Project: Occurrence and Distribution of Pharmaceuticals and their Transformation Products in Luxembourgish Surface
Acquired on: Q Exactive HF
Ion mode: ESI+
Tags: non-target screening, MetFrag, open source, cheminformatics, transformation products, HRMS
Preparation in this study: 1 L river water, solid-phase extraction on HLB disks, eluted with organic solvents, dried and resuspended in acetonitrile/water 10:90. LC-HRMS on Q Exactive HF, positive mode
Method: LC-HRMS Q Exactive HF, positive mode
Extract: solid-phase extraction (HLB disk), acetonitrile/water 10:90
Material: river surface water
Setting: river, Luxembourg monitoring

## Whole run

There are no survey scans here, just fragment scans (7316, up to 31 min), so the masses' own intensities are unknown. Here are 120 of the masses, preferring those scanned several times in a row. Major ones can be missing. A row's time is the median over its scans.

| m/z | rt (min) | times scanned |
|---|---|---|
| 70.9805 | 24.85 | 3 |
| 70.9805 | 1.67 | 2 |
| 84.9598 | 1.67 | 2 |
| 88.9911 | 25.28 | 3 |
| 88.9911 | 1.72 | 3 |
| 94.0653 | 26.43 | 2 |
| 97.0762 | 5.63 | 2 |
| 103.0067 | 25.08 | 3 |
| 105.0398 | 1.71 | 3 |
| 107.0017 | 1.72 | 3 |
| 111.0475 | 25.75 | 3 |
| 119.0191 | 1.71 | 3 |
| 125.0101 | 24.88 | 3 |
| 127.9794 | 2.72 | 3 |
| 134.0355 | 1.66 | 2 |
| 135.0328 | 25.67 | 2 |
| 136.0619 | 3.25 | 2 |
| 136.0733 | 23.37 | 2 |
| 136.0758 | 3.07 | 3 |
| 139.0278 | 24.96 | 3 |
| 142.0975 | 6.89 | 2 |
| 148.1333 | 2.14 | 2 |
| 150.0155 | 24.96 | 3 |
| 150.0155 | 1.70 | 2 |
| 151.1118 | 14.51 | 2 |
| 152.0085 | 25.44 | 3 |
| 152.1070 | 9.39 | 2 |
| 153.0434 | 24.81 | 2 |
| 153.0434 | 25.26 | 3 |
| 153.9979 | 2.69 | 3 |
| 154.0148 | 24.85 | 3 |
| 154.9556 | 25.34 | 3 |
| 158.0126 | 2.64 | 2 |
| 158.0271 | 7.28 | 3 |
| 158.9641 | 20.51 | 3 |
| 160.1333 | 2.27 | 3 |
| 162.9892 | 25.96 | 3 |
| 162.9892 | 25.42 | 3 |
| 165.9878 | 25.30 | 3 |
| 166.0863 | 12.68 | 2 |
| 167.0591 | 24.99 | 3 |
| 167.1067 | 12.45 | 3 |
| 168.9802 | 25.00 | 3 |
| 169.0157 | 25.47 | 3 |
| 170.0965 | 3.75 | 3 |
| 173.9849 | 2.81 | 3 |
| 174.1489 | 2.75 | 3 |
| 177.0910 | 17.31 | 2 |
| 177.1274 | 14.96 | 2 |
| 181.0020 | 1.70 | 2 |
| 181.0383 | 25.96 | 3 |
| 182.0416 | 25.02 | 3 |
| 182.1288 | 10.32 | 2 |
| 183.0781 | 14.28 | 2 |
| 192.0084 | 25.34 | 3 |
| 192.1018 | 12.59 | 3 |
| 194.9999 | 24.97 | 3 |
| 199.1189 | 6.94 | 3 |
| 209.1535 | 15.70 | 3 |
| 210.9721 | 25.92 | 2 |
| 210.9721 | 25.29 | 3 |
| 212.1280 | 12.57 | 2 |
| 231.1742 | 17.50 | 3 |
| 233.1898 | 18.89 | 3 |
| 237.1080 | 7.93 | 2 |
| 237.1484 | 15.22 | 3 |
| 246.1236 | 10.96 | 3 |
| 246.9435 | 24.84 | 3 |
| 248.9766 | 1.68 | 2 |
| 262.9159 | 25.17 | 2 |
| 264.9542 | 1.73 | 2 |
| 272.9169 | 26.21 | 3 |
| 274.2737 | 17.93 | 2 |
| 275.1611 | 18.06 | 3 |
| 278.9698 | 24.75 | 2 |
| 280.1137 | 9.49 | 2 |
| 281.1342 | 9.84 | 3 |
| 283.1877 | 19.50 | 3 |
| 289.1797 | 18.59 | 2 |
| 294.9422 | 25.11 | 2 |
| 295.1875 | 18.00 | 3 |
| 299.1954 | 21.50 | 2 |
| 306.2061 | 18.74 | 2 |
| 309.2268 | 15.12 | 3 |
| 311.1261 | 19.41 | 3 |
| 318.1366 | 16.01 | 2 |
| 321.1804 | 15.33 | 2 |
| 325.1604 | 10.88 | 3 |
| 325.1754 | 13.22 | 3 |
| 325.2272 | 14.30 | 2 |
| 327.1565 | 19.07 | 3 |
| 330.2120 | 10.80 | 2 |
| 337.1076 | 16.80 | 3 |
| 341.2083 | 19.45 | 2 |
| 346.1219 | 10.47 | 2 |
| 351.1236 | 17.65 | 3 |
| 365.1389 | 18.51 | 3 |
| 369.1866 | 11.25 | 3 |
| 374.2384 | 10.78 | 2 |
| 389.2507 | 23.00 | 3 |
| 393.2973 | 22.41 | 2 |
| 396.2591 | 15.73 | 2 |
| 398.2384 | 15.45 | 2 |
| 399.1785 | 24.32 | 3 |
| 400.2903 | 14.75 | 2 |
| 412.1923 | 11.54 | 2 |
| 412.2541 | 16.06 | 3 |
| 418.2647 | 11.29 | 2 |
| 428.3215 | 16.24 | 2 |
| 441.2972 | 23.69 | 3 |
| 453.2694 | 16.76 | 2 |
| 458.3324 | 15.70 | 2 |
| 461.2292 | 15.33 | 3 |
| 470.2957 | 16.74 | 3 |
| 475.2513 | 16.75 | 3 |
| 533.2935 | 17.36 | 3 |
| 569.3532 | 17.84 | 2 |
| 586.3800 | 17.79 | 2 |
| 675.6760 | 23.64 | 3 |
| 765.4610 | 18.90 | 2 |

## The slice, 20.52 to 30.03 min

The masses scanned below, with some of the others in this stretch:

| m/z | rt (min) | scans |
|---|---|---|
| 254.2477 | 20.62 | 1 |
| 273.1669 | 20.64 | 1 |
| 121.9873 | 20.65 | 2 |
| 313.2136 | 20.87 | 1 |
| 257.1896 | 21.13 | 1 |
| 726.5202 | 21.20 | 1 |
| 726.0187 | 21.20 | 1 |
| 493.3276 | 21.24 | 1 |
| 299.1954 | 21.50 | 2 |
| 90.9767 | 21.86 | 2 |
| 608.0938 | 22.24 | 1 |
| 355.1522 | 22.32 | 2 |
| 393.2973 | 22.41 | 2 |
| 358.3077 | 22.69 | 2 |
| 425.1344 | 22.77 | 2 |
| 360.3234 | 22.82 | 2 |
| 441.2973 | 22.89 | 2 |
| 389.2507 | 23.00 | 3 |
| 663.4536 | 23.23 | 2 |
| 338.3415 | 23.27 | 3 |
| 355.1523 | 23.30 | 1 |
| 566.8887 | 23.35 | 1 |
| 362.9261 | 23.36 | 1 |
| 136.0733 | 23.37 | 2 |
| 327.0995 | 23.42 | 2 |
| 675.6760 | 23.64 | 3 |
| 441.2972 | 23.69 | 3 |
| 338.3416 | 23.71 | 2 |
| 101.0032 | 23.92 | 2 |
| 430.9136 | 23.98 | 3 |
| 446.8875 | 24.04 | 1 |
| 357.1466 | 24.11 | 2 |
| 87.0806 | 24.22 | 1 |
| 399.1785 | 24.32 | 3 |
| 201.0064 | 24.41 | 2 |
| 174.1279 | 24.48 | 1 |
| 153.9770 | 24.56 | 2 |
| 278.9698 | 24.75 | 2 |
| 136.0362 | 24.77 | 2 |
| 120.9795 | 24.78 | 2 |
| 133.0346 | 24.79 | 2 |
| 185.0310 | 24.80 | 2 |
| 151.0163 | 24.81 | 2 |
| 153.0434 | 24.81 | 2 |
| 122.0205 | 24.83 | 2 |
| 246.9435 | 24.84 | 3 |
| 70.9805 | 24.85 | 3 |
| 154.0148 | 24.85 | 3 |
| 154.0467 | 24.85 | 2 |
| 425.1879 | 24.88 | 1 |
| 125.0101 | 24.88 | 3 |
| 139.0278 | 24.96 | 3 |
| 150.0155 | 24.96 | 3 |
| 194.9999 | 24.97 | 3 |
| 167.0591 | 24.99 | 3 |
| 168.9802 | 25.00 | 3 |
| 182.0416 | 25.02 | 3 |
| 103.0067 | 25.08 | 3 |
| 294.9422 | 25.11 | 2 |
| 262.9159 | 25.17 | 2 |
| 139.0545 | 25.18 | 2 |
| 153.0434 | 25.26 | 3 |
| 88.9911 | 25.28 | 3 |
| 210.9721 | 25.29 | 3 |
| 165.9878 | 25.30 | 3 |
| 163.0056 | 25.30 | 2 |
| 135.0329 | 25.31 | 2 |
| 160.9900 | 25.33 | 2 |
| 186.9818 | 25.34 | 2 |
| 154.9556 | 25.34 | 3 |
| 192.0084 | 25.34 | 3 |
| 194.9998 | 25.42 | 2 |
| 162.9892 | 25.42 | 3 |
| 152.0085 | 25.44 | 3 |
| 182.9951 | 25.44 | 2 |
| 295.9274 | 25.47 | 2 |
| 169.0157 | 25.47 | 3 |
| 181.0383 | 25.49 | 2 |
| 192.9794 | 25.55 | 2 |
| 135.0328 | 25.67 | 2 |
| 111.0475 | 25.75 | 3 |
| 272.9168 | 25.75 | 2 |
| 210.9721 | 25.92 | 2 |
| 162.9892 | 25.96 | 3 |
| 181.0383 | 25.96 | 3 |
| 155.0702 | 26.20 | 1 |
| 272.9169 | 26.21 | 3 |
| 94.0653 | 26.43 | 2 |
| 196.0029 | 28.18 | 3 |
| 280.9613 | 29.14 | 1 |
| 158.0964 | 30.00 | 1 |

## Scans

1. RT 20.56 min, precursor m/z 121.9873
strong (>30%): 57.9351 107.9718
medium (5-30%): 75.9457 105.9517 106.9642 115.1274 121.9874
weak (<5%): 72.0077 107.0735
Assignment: Reads as inorganic or metal-containing ion.

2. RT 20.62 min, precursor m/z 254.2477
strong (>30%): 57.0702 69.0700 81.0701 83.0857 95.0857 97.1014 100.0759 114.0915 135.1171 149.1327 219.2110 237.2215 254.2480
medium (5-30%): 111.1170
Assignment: Likely formula C16H31NO ([M+H]+, ion C16H32NO+). Likely class: Fatty Acyls.
Annotated peaks:
57.0702 = C4H9+ loss of C12H23NO
69.0700 = C5H9+ loss of C11H23NO
81.0701 = C6H9+ loss of C10H23NO
83.0857 = C6H11+ loss of C10H21NO
95.0857 = C7H11+ loss of C9H21NO
97.1014 = C7H13+ loss of C9H19NO
100.0759 = C5H10NO+ loss of C11H22
111.1170 = C8H15+ loss of C8H17NO
114.0915 = C6H12NO+ loss of C10H20
135.1171 = C10H15+
219.2110 = C16H27+ loss of H2O + NH3
237.2215 = C16H29O+ loss of NH3
254.2480 = C16H32NO+ (precursor)

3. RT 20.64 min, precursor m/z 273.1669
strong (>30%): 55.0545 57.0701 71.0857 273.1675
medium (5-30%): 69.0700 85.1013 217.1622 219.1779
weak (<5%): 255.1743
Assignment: Tentative formulas, best first: C18H25S+, score 0.37; C12H26NaO5+, score 0.14. By mass alone: 85.1013 C6H13+, 71.0857 C5H11+, 69.0700 C5H9+, 57.0701 C4H9+, 55.0545 C4H7+.

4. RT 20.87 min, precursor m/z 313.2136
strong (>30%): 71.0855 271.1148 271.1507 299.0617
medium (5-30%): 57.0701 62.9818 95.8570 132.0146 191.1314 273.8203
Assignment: By mass alone: 71.0855 C5H11+, 57.0701 C4H9+.

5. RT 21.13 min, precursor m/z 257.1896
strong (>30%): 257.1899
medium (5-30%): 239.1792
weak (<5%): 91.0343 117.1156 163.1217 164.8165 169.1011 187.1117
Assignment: Composition C18H25O+; not identified further.
Annotated peaks:
169.1011 = C13H13+ loss of C5H12O
187.1117 = C13H15O+ loss of C5H10
239.1792 = C18H23+ loss of H2O
257.1899 = C18H25O+ (precursor)
Chance of each structure for C18H24O [M+H]+:
C#CC(C)(O)c1ccc2c(c1)C(C)(C)CCC2(C)C, p=0.27
CC12CCC3C4=C(CC=CC4)CCC3C1CCC2=O, p=0.05
none of these, p=0.68

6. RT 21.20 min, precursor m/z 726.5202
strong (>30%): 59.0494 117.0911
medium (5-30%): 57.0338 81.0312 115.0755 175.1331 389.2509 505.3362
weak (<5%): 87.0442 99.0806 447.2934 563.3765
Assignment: By mass alone: 117.0911 C6H13O2+, 115.0755 C6H11O2+, 59.0494 C3H7O+, 57.0338 C3H5O+.

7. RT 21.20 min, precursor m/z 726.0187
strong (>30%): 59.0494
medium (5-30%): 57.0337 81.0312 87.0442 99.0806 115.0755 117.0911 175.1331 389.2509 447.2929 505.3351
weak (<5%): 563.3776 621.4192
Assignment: By mass alone: 117.0911 C6H13O2+, 115.0755 C6H11O2+, 99.0806 C6H11O+, 87.0442 C4H7O2+, 59.0494 C3H7O+, 57.0337 C3H5O+.

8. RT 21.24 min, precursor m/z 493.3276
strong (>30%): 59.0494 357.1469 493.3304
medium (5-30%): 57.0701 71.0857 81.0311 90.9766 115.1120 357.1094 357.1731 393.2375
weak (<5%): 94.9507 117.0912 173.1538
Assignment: By mass alone: 173.1538 C10H21O2+, 115.1120 C7H15O+, 71.0857 C5H11+, 59.0494 C3H7O+, 57.0701 C4H9+.

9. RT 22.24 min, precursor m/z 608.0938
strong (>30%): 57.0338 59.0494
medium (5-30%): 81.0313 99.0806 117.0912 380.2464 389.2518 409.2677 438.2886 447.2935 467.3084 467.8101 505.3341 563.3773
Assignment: By mass alone: 117.0912 C6H13O2+, 99.0806 C6H11O+, 59.0494 C3H7O+, 57.0338 C3H5O+.

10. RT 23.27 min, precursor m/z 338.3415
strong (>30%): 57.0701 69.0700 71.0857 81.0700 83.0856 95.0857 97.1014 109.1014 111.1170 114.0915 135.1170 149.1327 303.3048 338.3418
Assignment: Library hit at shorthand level: FA 22:1 amide | C22H43NO | [M+H]+. Compound class: fatty acid amide.
Annotated peaks:
57.0701 = C4H9+
69.0700 = C5H9+
71.0857 = C5H11+
81.0700 = C6H9+
83.0856 = C6H11+
95.0857 = C7H11+
97.1014 = C7H13+
109.1014 = C8H13+
111.1170 = C8H15+
114.0915 = C6H12NO+
135.1170 = C10H15+
149.1327 = C11H17+
303.3048 = C22H39+ loss of H2O + NH3
338.3418 = C22H44NO+ (precursor)

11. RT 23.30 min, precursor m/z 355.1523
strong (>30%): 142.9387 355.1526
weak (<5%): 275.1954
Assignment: Tentative formulas, best first: C15H32O3PS2+, score 0.15.

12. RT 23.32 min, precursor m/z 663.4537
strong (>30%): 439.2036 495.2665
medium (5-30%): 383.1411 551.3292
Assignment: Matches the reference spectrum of Tris(2,4-di-tert-butylphenyl)phosphate. Formula C42H63O4P, ion [M+H]+, structure c1(OP(=O)(Oc2ccc(C(C)(C)C)cc2C(C)(C)C)Oc2ccc(C(C)(C)C)cc2C(C)(C)C)ccc(C(C)(C)C)cc1C(C)(C)C. Belongs to Organic acids and derivatives > Organic phosphoric acids and derivatives.
Annotated peaks:
383.1411 = C22H24O4P+
439.2036 = C26H32O4P+
495.2665 = C30H40O4P+ loss of C12H24
551.3292 = C34H48O4P+ loss of C8H16

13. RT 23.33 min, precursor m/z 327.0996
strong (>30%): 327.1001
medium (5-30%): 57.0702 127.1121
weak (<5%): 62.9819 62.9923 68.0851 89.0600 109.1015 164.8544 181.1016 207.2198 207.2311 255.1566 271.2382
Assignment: Tentative formulas, best first: C15H20O6P+, score 0.14. By mass alone: 127.1121 C8H15O+, 109.1015 C8H13+, 89.0600 C4H9O2+, 57.0702 C4H9+.

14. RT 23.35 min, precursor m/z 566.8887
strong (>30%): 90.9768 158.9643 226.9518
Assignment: Reads as salt cluster ion.

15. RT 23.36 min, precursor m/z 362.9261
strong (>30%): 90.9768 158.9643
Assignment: Reads as salt cluster ion.

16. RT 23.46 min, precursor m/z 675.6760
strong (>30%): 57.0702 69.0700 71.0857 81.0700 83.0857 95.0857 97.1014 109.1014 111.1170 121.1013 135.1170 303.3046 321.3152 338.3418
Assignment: Composition C44H87N2O2+; not identified further. Likely class: Fatty Acyls.
Annotated peaks:
57.0702 = C4H9+
69.0700 = C5H9+
71.0857 = C5H11+
81.0700 = C6H9+
83.0857 = C6H11+
95.0857 = C7H11+
97.1014 = C7H13+
109.1014 = C8H13+
111.1170 = C8H15+
121.1013 = C9H13+
135.1170 = C10H15+
303.3046 = C22H39+
321.3152 = C22H41O+
338.3418 = C22H44NO+

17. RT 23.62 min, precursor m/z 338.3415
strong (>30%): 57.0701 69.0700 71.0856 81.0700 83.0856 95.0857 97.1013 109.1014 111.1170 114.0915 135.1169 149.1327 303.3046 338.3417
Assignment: Composition C22H44NO+; not identified further. Likely class: Fatty Acyls. Possibly formed in the source.
Annotated peaks:
57.0701 = C4H9+
69.0700 = C5H9+
71.0856 = C5H11+
81.0700 = C6H9+
83.0856 = C6H11+
95.0857 = C7H11+
97.1013 = C7H13+
109.1014 = C8H13+
111.1170 = C8H15+
114.0915 = C6H12NO+
135.1169 = C10H15+
149.1327 = C11H17+
303.3046 = C22H39+ loss of H2O + NH3
338.3417 = C22H44NO+ (precursor)

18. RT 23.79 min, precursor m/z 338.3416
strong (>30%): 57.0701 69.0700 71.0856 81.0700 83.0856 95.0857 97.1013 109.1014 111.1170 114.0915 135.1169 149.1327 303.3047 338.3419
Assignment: Composition C22H44NO+; not identified further. Likely class: Fatty Acyls. Possibly formed in the source.
Annotated peaks:
57.0701 = C4H9+
69.0700 = C5H9+
71.0856 = C5H11+
81.0700 = C6H9+
83.0856 = C6H11+
95.0857 = C7H11+
97.1013 = C7H13+
109.1014 = C8H13+
111.1170 = C8H15+
114.0915 = C6H12NO+
135.1169 = C10H15+
149.1327 = C11H17+
303.3047 = C22H39+ loss of H2O + NH3
338.3419 = C22H44NO+ (precursor)

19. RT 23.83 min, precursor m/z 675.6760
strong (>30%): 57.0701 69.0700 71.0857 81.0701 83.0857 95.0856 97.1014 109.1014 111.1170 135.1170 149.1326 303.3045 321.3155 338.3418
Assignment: Composition C44H87N2O2+; not identified further. Likely class: Fatty Acyls.
Annotated peaks:
57.0701 = C4H9+
69.0700 = C5H9+
71.0857 = C5H11+
81.0701 = C6H9+
83.0857 = C6H11+
95.0856 = C7H11+
97.1014 = C7H13+
109.1014 = C8H13+
111.1170 = C8H15+
135.1170 = C10H15+
149.1326 = C11H17+
303.3045 = C22H39+
321.3155 = C22H41O+
338.3418 = C22H44NO+

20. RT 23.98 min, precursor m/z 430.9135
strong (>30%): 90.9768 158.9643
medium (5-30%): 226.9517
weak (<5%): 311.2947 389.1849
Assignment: Reads as salt cluster ion.

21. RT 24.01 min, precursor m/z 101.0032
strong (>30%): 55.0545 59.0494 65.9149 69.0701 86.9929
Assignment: Composition C2H6NaOS+; not identified further. Another ion of the same compound would help confirm this.

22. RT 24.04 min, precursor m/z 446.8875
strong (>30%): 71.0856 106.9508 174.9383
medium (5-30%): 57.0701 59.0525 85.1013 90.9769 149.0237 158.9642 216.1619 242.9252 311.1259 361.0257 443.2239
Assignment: Reads as inorganic or metal-containing ion.

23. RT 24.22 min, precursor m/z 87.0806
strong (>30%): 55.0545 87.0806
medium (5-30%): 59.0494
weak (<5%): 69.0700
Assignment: Likely formula C5H10O ([M+H]+, ion C5H11O+). Likely class: Organooxygen compounds.
Annotated peaks:
55.0545 = C4H7+ loss of CH4O
59.0494 = C3H7O+ loss of C2H4
69.0700 = C5H9+ loss of H2O
87.0806 = C5H11O+ (precursor)
Chance of each structure for C5H10O [M+H]+:
Pentanal, CCCCC=O, p=0.06
2-Pentanone, CCCC(C)=O, p=0.05
Isovaleraldehyde, CC(C)CC=O, p=0.05
none of these, p=0.84

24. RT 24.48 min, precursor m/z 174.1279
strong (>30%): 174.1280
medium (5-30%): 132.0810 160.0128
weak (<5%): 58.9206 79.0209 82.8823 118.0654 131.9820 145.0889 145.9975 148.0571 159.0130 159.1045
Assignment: Best ion formula, uncertain: C12H16N+. This spectrum alone may not be enough to confirm it.
Annotated peaks:
118.0654 = C8H8N+ loss of C4H8
132.0810 = C9H10N+ loss of C3H6
145.0889 = C10H11N+•
159.1045 = C11H13N+•
174.1280 = C12H16N+ (precursor)
Chance of each structure for C12H15N [M+H]+:
2,2,4-Trimethyl-1,2-dihydroquinoline, CC1=CC(C)(C)Nc2ccccc21, p=0.43
none of these, p=0.57

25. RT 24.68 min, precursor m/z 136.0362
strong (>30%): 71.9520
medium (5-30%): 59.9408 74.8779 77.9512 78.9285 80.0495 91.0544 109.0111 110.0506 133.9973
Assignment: By mass alone: 91.0544 C7H7+, 80.0495 C5H6N+.

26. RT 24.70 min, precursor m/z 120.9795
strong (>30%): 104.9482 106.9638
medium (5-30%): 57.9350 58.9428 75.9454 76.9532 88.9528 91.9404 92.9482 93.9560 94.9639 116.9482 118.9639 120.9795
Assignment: Reads as inorganic or metal-containing ion.

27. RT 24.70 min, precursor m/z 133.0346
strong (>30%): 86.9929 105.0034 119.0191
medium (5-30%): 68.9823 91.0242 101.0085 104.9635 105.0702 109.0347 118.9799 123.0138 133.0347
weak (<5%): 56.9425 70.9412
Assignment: Reads as magnesium adduct ion (MgC3H9O4+).

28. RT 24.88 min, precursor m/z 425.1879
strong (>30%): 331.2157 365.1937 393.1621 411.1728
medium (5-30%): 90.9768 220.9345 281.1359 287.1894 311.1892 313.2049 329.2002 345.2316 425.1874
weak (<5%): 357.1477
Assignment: Losses from the precursor: CH4O to 393.1621, SO3 to 345.2316.

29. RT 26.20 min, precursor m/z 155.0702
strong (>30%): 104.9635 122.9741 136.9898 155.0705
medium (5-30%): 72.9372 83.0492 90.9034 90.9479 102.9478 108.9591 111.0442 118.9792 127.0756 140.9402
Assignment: Composition C8H11O3+; not identified further. Possibly formed in the source. Much of the strong signal is not assigned to this ion.

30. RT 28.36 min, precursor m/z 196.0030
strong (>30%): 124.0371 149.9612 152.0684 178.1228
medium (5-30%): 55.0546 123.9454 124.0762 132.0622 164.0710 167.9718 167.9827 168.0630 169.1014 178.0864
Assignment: Reads as iron adduct ion (FeC4H12O5+). A better scan would help confirm this.

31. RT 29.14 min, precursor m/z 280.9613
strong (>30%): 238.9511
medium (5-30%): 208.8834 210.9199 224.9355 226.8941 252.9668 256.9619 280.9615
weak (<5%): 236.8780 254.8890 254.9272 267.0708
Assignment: Reads as inorganic or metal-containing ion.

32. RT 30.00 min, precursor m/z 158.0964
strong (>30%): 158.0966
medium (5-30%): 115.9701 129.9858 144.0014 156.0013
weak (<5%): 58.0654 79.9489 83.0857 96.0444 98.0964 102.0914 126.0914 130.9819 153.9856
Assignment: Unknown.

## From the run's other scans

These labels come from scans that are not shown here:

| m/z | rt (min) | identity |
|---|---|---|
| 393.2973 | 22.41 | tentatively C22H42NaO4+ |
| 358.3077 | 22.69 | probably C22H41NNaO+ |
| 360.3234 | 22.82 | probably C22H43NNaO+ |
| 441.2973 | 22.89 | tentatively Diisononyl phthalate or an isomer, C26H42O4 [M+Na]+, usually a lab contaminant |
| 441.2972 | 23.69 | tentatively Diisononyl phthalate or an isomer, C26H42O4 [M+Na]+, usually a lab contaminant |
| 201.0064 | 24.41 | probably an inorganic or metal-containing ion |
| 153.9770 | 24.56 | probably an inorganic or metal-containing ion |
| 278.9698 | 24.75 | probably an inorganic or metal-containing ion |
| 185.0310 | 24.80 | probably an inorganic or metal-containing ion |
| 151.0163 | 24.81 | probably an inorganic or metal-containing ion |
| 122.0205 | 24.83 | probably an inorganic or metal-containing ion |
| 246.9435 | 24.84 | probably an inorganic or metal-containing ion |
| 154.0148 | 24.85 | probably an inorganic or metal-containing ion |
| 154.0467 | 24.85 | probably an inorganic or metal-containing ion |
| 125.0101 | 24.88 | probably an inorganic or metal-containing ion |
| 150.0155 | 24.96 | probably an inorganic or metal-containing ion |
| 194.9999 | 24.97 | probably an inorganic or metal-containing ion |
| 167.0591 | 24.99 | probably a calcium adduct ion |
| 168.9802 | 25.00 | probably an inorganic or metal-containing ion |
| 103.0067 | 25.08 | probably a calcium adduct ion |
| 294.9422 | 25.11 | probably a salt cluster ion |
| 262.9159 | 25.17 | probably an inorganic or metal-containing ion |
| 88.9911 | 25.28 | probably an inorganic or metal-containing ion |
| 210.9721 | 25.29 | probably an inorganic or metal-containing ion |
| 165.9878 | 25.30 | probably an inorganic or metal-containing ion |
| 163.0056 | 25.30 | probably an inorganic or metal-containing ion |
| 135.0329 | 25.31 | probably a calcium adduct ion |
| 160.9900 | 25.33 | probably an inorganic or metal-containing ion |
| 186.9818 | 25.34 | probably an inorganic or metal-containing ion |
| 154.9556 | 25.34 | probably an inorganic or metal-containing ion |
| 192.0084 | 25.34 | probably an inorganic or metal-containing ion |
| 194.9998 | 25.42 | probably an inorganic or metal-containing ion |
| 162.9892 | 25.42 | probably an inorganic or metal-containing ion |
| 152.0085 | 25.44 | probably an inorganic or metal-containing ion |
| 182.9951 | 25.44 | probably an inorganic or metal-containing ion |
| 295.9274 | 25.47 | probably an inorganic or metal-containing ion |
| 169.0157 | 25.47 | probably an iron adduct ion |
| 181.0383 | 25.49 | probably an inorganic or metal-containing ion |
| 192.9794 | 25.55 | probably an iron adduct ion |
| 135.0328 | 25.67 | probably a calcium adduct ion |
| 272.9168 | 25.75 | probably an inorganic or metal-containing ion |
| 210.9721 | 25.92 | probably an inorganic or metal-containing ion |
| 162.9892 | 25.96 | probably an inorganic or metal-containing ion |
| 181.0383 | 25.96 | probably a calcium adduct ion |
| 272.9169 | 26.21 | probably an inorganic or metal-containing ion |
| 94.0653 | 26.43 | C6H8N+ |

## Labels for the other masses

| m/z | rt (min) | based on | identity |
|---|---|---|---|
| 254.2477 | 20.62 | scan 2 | probably C16H31NO [M+H]+ |
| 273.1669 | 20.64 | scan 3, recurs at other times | not assigned (perhaps background, or a peak's tail) |
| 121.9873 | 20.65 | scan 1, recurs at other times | probably an inorganic or metal-containing ion (perhaps background, or a peak's tail) |
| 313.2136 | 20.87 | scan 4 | not assigned |
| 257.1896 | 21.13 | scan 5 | C18H25O+ |
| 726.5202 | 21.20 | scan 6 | not assigned |
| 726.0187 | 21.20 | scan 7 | not assigned |
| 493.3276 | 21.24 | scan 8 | not assigned |
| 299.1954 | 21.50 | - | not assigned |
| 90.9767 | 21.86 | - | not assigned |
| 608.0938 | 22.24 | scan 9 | not assigned |
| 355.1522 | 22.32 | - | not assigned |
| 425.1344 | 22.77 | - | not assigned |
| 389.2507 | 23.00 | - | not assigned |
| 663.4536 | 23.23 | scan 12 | putatively Tris(2,4-di-tert-butylphenyl)phosphate, C42H63O4P [M+H]+, usually a lab contaminant |
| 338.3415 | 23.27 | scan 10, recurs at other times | putatively FA 22:1 amide, C22H43NO [M+H]+, usually a lab contaminant (perhaps background, or a peak's tail) |
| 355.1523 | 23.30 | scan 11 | not assigned |
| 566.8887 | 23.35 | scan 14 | probably a salt cluster ion |
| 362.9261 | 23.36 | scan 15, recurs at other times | probably a salt cluster ion (perhaps background, or a peak's tail) |
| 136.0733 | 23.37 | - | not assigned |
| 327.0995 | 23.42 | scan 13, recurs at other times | not assigned (perhaps background, or a peak's tail) |
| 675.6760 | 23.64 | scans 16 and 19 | C44H87N2O2+ |
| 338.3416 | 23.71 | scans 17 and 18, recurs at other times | C22H44NO+ (perhaps background, or a peak's tail) |
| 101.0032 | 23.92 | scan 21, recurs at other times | probably C2H6NaOS+ (perhaps background, or a peak's tail) |
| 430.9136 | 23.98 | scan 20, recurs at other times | probably a salt cluster ion (perhaps background, or a peak's tail) |
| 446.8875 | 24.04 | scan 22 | probably an inorganic or metal-containing ion |
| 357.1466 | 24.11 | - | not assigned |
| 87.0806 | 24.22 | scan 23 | probably C5H10O [M+H]+ |
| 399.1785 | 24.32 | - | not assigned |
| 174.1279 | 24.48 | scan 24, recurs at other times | tentatively C12H16N+ (perhaps background, or a peak's tail) |
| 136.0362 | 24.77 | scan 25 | not assigned |
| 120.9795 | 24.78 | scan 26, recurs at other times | probably an inorganic or metal-containing ion (perhaps background, or a peak's tail) |
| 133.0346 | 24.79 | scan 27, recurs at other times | probably a magnesium adduct ion (perhaps background, or a peak's tail) |
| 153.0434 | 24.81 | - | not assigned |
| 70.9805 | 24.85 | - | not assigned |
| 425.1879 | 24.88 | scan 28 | not assigned |
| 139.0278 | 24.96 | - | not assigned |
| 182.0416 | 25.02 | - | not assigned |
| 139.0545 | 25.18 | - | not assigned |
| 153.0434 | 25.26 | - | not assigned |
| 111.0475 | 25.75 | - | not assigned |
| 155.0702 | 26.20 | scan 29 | probably C8H11O3+ (the spectrum may be mixed) |
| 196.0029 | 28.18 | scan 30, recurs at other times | probably an iron adduct ion (perhaps background, or a peak's tail) |
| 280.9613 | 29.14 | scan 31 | probably an inorganic or metal-containing ion |
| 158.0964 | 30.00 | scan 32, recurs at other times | not assigned (perhaps background, or a peak's tail) |